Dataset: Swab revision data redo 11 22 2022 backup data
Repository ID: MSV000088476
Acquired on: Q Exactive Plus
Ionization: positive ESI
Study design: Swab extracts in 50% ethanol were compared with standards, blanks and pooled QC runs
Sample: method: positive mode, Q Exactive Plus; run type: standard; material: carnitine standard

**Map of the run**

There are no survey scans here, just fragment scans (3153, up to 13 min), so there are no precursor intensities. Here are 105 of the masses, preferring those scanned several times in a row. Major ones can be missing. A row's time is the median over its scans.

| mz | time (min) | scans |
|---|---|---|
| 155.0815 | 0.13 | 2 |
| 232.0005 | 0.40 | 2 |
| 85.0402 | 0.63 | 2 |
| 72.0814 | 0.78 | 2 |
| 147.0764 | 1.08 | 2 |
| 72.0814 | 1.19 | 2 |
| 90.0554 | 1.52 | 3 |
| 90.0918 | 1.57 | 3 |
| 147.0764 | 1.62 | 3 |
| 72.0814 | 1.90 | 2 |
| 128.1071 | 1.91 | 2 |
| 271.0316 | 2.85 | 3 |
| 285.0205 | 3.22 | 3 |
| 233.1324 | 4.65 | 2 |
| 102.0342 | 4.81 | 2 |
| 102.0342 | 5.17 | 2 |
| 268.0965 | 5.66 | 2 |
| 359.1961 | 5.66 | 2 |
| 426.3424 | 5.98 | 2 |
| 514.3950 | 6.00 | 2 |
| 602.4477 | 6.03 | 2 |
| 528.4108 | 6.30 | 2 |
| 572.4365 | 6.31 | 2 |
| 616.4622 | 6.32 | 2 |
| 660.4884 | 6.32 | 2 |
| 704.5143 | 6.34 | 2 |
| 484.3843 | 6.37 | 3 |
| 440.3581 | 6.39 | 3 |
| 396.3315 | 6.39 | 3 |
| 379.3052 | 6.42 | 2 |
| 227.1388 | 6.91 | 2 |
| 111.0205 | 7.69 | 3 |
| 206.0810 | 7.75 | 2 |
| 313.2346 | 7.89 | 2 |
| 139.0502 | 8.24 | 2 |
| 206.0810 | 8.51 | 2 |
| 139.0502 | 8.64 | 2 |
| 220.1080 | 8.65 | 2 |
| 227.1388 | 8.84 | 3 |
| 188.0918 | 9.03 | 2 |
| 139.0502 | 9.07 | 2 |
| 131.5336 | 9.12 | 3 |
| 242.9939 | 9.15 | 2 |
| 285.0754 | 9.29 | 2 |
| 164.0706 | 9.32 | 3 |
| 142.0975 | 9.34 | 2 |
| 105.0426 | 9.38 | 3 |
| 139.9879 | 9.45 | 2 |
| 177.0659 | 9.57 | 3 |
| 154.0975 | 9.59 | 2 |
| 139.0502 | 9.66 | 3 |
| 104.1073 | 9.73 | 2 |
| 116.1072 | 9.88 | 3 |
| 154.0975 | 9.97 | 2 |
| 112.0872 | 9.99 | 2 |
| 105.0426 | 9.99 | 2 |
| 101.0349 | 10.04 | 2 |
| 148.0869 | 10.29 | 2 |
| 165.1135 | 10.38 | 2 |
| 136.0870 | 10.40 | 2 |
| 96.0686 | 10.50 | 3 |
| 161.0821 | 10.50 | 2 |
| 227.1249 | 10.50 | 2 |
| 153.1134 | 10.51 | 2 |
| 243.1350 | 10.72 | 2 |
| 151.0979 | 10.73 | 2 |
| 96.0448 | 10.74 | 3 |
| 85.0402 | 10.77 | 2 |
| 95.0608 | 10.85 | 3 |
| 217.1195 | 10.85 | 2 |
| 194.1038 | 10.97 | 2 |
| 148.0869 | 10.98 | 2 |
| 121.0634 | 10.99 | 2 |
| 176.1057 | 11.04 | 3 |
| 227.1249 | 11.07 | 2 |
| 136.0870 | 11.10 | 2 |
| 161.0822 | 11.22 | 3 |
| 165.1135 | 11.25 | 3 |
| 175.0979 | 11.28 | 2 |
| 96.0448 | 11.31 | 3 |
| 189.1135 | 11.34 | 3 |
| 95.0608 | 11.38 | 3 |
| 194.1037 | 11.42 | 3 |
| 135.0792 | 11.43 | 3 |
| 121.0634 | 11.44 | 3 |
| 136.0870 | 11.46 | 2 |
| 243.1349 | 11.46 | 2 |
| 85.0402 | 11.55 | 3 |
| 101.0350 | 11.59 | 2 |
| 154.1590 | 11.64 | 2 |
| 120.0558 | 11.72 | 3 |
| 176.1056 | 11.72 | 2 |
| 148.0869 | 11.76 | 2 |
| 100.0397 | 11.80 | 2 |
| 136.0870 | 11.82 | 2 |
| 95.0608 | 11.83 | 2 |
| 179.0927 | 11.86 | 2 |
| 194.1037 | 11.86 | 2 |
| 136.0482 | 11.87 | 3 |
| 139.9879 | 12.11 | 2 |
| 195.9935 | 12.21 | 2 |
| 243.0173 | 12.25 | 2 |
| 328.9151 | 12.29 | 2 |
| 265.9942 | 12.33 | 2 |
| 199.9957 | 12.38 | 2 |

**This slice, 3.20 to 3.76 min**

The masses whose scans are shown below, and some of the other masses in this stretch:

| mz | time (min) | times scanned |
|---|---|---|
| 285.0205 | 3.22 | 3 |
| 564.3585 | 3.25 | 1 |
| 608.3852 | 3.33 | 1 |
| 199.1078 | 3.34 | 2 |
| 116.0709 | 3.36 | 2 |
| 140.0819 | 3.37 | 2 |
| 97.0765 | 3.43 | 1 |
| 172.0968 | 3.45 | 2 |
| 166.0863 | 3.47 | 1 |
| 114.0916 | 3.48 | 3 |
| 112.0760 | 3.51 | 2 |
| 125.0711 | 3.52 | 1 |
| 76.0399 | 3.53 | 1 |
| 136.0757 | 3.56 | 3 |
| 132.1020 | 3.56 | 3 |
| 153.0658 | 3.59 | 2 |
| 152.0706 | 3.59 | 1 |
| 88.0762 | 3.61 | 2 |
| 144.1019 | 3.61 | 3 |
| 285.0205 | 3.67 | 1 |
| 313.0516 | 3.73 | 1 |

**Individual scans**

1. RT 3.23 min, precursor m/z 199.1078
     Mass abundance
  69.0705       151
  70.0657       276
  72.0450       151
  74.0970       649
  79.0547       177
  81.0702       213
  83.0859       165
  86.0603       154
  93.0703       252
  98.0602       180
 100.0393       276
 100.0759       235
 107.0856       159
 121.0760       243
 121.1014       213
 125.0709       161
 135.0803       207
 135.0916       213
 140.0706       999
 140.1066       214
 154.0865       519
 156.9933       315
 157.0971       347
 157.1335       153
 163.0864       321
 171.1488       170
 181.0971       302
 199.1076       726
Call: Ion formula C9H15N2O3+; adduct and structure open. Confidence 0.99.
Assigned peaks: 199.1076 precursor; 181.0971 C9H13N2O2+; 163.0864 C9H11N2O+; 157.0971 C7H13N2O2+; 154.0865 C8H12NO2+; 140.1066 C8H14NO+; 140.0706 C7H10NO2+; 135.0916 C8H11N2+; 125.0709 C6H9N2O+; 121.0760 C7H9N2+; 107.0856 C8H11+; 100.0759 C5H10NO+; 100.0393 C4H6NO2+; 98.0602 C5H8NO+; 93.0703 C7H9+; 86.0603 C4H8NO+; 83.0859 C6H11+; 81.0702 C6H9+; 79.0547 C6H7+; 74.0970 C4H12N+; 72.0450 C3H6NO+; 70.0657 C4H8N+; 69.0705 C5H9+

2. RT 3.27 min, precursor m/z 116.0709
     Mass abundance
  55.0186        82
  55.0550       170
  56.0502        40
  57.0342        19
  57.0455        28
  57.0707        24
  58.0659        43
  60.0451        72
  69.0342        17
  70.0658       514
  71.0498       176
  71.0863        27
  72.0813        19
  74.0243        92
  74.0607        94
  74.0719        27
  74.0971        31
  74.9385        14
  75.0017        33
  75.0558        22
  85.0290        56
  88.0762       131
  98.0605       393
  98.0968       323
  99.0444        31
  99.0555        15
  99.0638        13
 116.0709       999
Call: Ion formula C5H10NO2+; adduct and structure open. Confidence 1.00.
Assigned peaks: 116.0709 precursor; 99.0444 C5H7O2+; 98.0605 C5H8NO+; 88.0762 C4H10NO+; 85.0290 C4H5O2+; 74.0607 C3H8NO+; 74.0243 C2H4NO2+; 71.0498 C4H7O+; 70.0658 C4H8N+; 60.0451 C2H6NO+; 58.0659 C3H8N+; 57.0707 C4H9+; 56.0502 C3H6N+; 55.0550 C4H7+; 55.0186 C3H3O+

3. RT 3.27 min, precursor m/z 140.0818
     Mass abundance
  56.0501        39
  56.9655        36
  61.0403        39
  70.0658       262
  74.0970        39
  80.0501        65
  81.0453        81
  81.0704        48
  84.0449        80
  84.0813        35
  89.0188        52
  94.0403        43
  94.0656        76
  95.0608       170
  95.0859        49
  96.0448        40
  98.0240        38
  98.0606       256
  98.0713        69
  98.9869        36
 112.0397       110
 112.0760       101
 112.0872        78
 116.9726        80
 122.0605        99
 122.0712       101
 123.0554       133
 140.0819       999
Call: Ion formula C6H10N3O+; adduct and structure open. Confidence 0.99.
Assigned peaks: 140.0819 precursor; 123.0554 C6H7N2O+; 122.0712 C6H8N3+; 112.0872 C5H10N3+; 98.0713 C4H8N3+; 98.0606 C5H8NO+; 96.0448 C5H6NO+; 95.0608 C5H7N2+; 94.0403 C4H4N3+; 84.0813 C5H10N+; 84.0449 C4H6NO+; 81.0453 C4H5N2+; 80.0501 C5H6N+; 70.0658 C4H8N+; 56.0501 C3H6N+

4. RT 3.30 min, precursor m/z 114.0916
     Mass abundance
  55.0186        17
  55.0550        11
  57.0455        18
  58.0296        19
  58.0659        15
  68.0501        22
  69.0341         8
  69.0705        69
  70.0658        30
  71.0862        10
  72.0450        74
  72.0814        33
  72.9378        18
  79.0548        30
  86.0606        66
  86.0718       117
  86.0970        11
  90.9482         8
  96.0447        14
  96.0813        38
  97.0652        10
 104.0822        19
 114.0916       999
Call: Ion formula C6H12NO+; adduct and structure open. Confidence 0.98.
Assigned peaks: 114.0916 precursor; 97.0652 C6H9O+; 96.0813 C6H10N+; 86.0970 C5H12N+; 86.0606 C4H8NO+; 79.0548 C6H7+; 72.0814 C4H10N+; 72.0450 C3H6NO+; 71.0862 C5H11+; 70.0658 C4H8N+; 69.0705 C5H9+; 69.0341 C4H5O+; 68.0501 C4H6N+; 58.0659 C3H8N+; 58.0296 C2H4NO+; 55.0550 C4H7+; 55.0186 C3H3O+
Possible structures for C6H11NO [M+H]+ (probability): 2,3,4,5-tetrahydro-1H-azepin-7-ol, OC1=CCCCCN1, p=0.05; 2-iminohexanal, CCCCC(=N)C=O, p=0.05; other, p=0.90

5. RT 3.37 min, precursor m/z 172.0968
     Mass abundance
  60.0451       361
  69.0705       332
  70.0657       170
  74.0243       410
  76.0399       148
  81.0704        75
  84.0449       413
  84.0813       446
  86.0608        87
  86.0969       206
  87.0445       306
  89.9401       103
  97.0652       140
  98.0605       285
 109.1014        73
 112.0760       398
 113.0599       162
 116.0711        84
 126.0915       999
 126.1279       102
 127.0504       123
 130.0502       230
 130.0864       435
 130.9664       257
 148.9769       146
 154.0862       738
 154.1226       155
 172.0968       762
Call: Ion C8H14NO3+, likely [M+H]+ of C8H13NO3; structure open. Confidence 0.87.
Assigned peaks: 172.0968 precursor; 154.0862 C8H12NO2+; 130.0864 C6H12NO2+; 130.0502 C5H8NO3+; 126.0915 C7H12NO+; 116.0711 C5H10NO2+; 113.0599 C6H9O2+; 112.0760 C6H10NO+; 98.0605 C5H8NO+; 97.0652 C6H9O+; 87.0445 C4H7O2+; 86.0969 C5H12N+; 86.0608 C4H8NO+; 84.0813 C5H10N+; 84.0449 C4H6NO+; 81.0704 C6H9+; 76.0399 C2H6NO2+; 74.0243 C2H4NO2+; 70.0657 C4H8N+; 69.0705 C5H9+; 60.0451 C2H6NO+

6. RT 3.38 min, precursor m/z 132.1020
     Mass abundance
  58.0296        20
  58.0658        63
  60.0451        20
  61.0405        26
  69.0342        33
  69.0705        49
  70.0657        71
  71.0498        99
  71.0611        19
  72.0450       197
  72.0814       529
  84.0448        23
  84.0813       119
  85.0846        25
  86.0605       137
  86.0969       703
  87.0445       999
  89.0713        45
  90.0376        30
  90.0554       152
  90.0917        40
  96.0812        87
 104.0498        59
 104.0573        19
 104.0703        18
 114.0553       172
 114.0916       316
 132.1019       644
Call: Level 3: related to the [M+H]+ ion of N-butyrylglycine, CCCC(=O)NCC(=O)O, with +H2 -O (-13.9793 Da). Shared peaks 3, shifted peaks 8. Likely C6H13NO2, observed as [M+H]+. The scaffold is a hypothesis.
Assigned peaks: 132.1019 precursor; 114.0916 C6H12NO+; 104.0703 C4H10NO2+; 96.0812 C6H10N+; 90.0917 C4H12NO+; 90.0554 C3H8NO2+; 87.0445 C4H7O2+; 86.0969 C5H12N+; 86.0605 C4H8NO+; 84.0813 C5H10N+; 72.0814 C4H10N+; 69.0705 C5H9+

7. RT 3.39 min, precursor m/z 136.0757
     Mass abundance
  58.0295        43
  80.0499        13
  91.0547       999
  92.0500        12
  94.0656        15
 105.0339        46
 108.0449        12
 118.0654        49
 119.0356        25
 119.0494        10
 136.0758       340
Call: Ion formula C8H10NO+; adduct and structure open. Confidence 1.00. Class: Benzene and substituted derivatives.
Assigned peaks: 136.0758 precursor; 118.0654 C8H8N+; 105.0339 C7H5O+; 91.0547 C7H7+; 58.0295 C2H4NO+

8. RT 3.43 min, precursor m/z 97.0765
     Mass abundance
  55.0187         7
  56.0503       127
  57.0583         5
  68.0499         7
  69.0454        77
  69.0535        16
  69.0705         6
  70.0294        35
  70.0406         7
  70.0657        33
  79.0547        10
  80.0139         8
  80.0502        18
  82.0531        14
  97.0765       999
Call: Ion formula C5H9N2+; adduct and structure open. Confidence 1.00.
Assigned peaks: 97.0765 precursor; 80.0502 C5H6N+; 70.0657 C4H8N+; 69.0454 C3H5N2+; 68.0499 C4H6N+; 56.0503 C3H6N+

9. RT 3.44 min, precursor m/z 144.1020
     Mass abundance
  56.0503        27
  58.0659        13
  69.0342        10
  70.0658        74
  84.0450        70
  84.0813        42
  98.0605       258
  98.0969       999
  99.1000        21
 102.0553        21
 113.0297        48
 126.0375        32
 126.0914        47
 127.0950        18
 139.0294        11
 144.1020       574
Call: Ion formula C7H14NO2+; adduct and structure open. Confidence 1.00.
Assigned peaks: 144.1020 precursor; 126.0914 C7H12NO+; 98.0969 C6H12N+; 98.0605 C5H8NO+; 84.0813 C5H10N+; 84.0450 C4H6NO+; 70.0658 C4H8N+

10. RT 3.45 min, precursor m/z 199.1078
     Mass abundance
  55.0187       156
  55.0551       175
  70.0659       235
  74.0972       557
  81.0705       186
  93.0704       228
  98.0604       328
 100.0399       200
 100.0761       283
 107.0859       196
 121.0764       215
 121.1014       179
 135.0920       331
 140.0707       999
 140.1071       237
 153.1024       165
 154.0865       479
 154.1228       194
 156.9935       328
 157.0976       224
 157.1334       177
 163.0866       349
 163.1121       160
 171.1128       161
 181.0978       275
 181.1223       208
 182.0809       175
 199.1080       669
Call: Ion formula C9H15N2O3+; adduct and structure open. Confidence 0.99.
Assigned peaks: 199.1080 precursor; 182.0809 C9H12NO3+; 181.0978 C9H13N2O2+; 171.1128 C8H15N2O2+; 163.0866 C9H11N2O+; 157.0976 C7H13N2O2+; 154.0865 C8H12NO2+; 153.1024 C8H13N2O+; 140.1071 C8H14NO+; 140.0707 C7H10NO2+; 135.0920 C8H11N2+; 121.0764 C7H9N2+; 107.0859 C8H11+; 100.0761 C5H10NO+; 100.0399 C4H6NO2+; 98.0604 C5H8NO+; 93.0704 C7H9+; 81.0705 C6H9+; 74.0972 C4H12N+; 70.0659 C4H8N+; 55.0551 C4H7+; 55.0187 C3H3O+

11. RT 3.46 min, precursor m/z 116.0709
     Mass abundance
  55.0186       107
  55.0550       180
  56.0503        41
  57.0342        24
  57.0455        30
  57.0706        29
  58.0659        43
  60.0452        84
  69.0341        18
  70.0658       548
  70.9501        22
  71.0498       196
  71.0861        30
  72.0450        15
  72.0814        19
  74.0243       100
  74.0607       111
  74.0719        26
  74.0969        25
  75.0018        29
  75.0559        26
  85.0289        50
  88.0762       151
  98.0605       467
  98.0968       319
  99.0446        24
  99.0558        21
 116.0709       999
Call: Ion formula C5H10NO2+; adduct and structure open. Confidence 1.00.
Assigned peaks: 116.0709 precursor; 99.0446 C5H7O2+; 98.0605 C5H8NO+; 88.0762 C4H10NO+; 85.0289 C4H5O2+; 74.0607 C3H8NO+; 74.0243 C2H4NO2+; 71.0498 C4H7O+; 70.0658 C4H8N+; 60.0452 C2H6NO+; 58.0659 C3H8N+; 57.0706 C4H9+; 57.0342 C3H5O+; 56.0503 C3H6N+; 55.0550 C4H7+; 55.0186 C3H3O+

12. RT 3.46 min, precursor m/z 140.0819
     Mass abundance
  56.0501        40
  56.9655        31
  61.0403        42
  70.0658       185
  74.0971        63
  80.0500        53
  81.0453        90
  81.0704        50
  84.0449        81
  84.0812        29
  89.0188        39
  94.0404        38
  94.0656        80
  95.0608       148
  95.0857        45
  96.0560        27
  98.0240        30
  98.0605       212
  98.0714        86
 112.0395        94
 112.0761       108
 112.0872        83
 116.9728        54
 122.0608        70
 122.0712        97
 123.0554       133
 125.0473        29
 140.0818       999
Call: Ion formula C6H10N3O+; adduct and structure open. Confidence 0.99.
Assigned peaks: 140.0818 precursor; 123.0554 C6H7N2O+; 122.0712 C6H8N3+; 112.0872 C5H10N3+; 98.0714 C4H8N3+; 98.0605 C5H8NO+; 96.0560 C4H6N3+; 95.0608 C5H7N2+; 94.0404 C4H4N3+; 84.0812 C5H10N+; 84.0449 C4H6NO+; 81.0453 C4H5N2+; 80.0500 C5H6N+; 70.0658 C4H8N+; 56.0501 C3H6N+

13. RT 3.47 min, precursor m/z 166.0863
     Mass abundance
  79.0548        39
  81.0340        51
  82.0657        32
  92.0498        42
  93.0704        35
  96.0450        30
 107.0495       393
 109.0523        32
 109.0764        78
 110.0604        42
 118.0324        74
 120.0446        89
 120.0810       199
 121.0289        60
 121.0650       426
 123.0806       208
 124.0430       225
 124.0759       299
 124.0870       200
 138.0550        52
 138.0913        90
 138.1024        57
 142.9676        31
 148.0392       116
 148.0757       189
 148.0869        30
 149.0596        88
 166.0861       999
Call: Ion formula C9H12NO2+; adduct and structure open. Confidence 1.00.
Assigned peaks: 166.0861 precursor; 149.0596 C9H9O2+; 148.0757 C9H10NO+; 138.0913 C8H12NO+; 138.0550 C7H8NO2+; 124.0759 C7H10NO+; 123.0806 C8H11O+; 121.0650 C8H9O+; 121.0289 C7H5O2+; 120.0810 C8H10N+; 120.0446 C7H6NO+; 110.0604 C6H8NO+; 107.0495 C7H7O+; 96.0450 C5H6NO+; 93.0704 C7H9+; 92.0498 C6H6N+; 82.0657 C5H8N+; 81.0340 C5H5O+; 79.0548 C6H7+

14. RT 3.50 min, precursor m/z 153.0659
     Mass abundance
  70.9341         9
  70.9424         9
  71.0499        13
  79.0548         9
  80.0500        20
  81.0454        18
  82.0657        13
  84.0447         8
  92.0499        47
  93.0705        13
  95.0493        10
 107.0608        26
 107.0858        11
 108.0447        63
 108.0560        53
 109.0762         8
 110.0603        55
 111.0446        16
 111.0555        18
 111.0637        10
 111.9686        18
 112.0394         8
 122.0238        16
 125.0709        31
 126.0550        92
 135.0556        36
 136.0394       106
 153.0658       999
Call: Ion C7H9N2O2+, likely [M+H]+ of C7H8N2O2; structure open. Confidence 0.94.
Assigned peaks: 153.0658 precursor; 136.0394 C7H6NO2+; 135.0556 C7H7N2O+; 126.0550 C6H8NO2+; 125.0709 C6H9N2O+; 122.0238 C6H4NO2+; 112.0394 C5H6NO2+; 111.0555 C5H7N2O+; 111.0446 C6H7O2+; 110.0603 C6H8NO+; 109.0762 C6H9N2+; 108.0447 C6H6NO+; 107.0608 C6H7N2+; 95.0493 C6H7O+; 92.0499 C6H6N+; 84.0447 C4H6NO+; 82.0657 C5H8N+; 81.0454 C4H5N2+; 80.0500 C5H6N+; 79.0548 C6H7+; 71.0499 C4H7O+

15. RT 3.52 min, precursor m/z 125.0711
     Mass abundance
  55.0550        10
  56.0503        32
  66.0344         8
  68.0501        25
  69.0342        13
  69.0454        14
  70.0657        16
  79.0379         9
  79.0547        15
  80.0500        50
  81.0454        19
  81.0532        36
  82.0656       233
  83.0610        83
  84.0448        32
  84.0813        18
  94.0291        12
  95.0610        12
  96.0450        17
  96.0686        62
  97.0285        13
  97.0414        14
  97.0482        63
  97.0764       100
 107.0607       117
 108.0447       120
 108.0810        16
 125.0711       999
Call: Ion formula C6H9N2O+; adduct and structure open. Confidence 1.00.
Assigned peaks: 125.0711 precursor; 108.0447 C6H6NO+; 107.0607 C6H7N2+; 97.0764 C5H9N2+; 96.0450 C5H6NO+; 95.0610 C5H7N2+; 94.0291 C5H4NO+; 84.0448 C4H6NO+; 83.0610 C4H7N2+; 82.0656 C5H8N+; 81.0454 C4H5N2+; 80.0500 C5H6N+; 70.0657 C4H8N+; 69.0454 C3H5N2+; 69.0342 C4H5O+; 68.0501 C4H6N+; 56.0503 C3H6N+; 55.0550 C4H7+

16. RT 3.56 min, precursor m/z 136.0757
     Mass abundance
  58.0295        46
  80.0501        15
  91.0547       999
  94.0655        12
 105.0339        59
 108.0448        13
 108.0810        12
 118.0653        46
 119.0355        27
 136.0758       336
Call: Ion formula C8H10NO+; adduct and structure open. Confidence 1.00. Class: Benzene and substituted derivatives.
Assigned peaks: 136.0758 precursor; 118.0653 C8H8N+; 105.0339 C7H5O+; 91.0547 C7H7+; 58.0295 C2H4NO+

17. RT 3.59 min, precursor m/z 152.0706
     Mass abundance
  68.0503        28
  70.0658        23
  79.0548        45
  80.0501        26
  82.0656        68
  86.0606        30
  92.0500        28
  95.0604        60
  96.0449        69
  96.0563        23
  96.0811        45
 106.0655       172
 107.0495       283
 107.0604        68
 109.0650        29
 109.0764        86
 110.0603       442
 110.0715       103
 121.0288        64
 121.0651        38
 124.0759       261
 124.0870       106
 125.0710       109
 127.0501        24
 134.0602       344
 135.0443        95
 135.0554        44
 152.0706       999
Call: Ion formula C8H10NO2+; adduct and structure open. Confidence 1.00.
Assigned peaks: 152.0706 precursor; 135.0443 C8H7O2+; 134.0602 C8H8NO+; 124.0759 C7H10NO+; 121.0288 C7H5O2+; 110.0603 C6H8NO+; 109.0650 C7H9O+; 107.0495 C7H7O+; 106.0655 C7H8N+; 96.0811 C6H10N+; 96.0449 C5H6NO+; 92.0500 C6H6N+; 86.0606 C4H8NO+; 82.0656 C5H8N+; 80.0501 C5H6N+; 79.0548 C6H7+; 70.0658 C4H8N+; 68.0503 C4H6N+

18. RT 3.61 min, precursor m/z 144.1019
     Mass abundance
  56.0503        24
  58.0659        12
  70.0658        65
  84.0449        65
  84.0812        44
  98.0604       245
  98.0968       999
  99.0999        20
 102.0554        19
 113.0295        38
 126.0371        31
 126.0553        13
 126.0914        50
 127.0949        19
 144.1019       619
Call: Ion formula C7H14NO2+; adduct and structure open. Confidence 1.00.
Assigned peaks: 144.1019 precursor; 126.0914 C7H12NO+; 98.0968 C6H12N+; 98.0604 C5H8NO+; 84.0812 C5H10N+; 84.0449 C4H6NO+; 70.0658 C4H8N+

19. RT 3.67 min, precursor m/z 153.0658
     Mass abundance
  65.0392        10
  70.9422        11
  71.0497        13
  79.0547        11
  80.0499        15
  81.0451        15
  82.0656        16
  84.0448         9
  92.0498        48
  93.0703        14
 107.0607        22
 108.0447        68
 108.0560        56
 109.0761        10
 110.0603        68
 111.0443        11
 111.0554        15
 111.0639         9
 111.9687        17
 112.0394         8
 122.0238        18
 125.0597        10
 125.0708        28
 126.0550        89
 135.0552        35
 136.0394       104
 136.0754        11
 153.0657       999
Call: Ion C7H9N2O2+, likely [M+H]+ of C7H8N2O2; structure open. Confidence 0.94.
Assigned peaks: 153.0657 precursor; 136.0394 C7H6NO2+; 135.0552 C7H7N2O+; 126.0550 C6H8NO2+; 125.0708 C6H9N2O+; 122.0238 C6H4NO2+; 112.0394 C5H6NO2+; 111.0554 C5H7N2O+; 111.0443 C6H7O2+; 110.0603 C6H8NO+; 109.0761 C6H9N2+; 108.0447 C6H6NO+; 107.0607 C6H7N2+; 92.0498 C6H6N+; 84.0448 C4H6NO+; 82.0656 C5H8N+; 81.0451 C4H5N2+; 80.0499 C5H6N+; 79.0547 C6H7+; 71.0497 C4H7O+; 65.0392 C5H5+

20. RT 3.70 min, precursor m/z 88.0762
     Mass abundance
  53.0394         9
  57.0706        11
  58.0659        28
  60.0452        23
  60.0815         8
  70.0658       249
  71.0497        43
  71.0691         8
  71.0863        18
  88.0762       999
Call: Ion formula C4H10NO+; adduct and structure open. Confidence 0.91.
Assigned peaks: 88.0762 precursor; 71.0497 C4H7O+; 70.0658 C4H8N+; 60.0452 C2H6NO+; 58.0659 C3H8N+

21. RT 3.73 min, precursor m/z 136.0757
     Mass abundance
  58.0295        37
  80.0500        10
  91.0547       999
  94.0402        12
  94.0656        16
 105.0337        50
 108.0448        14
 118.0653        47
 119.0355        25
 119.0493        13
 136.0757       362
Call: Ion formula C8H10NO+; adduct and structure open. Confidence 1.00. Class: Benzene and substituted derivatives.
Assigned peaks: 136.0757 precursor; 118.0653 C8H8N+; 105.0337 C7H5O+; 91.0547 C7H7+

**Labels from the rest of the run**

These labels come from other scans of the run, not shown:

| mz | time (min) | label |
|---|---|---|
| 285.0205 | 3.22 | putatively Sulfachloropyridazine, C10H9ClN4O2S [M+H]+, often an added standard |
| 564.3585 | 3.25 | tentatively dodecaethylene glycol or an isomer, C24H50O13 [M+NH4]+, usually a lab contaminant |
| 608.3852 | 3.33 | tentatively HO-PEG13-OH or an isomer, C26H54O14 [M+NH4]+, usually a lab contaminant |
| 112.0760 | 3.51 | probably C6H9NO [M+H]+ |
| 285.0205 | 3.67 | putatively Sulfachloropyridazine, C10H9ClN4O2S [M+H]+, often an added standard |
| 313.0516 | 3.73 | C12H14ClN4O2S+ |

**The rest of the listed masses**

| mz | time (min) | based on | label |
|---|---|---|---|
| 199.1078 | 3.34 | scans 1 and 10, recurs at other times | C9H15N2O3+ (perhaps background, or a peak's tail) |
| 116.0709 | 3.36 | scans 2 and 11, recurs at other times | C5H10NO2+ (perhaps background, or a peak's tail) |
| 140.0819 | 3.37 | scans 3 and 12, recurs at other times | C6H10N3O+ (perhaps background, or a peak's tail) |
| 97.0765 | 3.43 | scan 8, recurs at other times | C5H9N2+ (perhaps background, or a peak's tail) |
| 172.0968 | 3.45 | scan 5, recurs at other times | probably C8H13NO3 [M+H]+ (perhaps background, or a peak's tail) |
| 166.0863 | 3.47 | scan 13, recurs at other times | C9H12NO2+ (perhaps background, or a peak's tail) |
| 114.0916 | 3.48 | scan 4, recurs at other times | C6H12NO+ (perhaps background, or a peak's tail) |
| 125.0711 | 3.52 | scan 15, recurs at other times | C6H9N2O+ (perhaps background, or a peak's tail) |
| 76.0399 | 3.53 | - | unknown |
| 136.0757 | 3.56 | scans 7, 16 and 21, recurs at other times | C8H10NO+ (perhaps background, or a peak's tail) |
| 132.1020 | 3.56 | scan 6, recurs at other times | probably C6H13NO2 [M+H]+ (perhaps background, or a peak's tail) |
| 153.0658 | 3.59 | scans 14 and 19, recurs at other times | probably C7H8N2O2 [M+H]+ (perhaps background, or a peak's tail) |
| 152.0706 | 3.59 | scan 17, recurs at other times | C8H10NO2+ (perhaps background, or a peak's tail) |
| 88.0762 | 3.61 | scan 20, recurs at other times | C4H10NO+ (perhaps background, or a peak's tail) |
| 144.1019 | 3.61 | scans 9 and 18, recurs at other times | C7H14NO2+ (perhaps background, or a peak's tail) |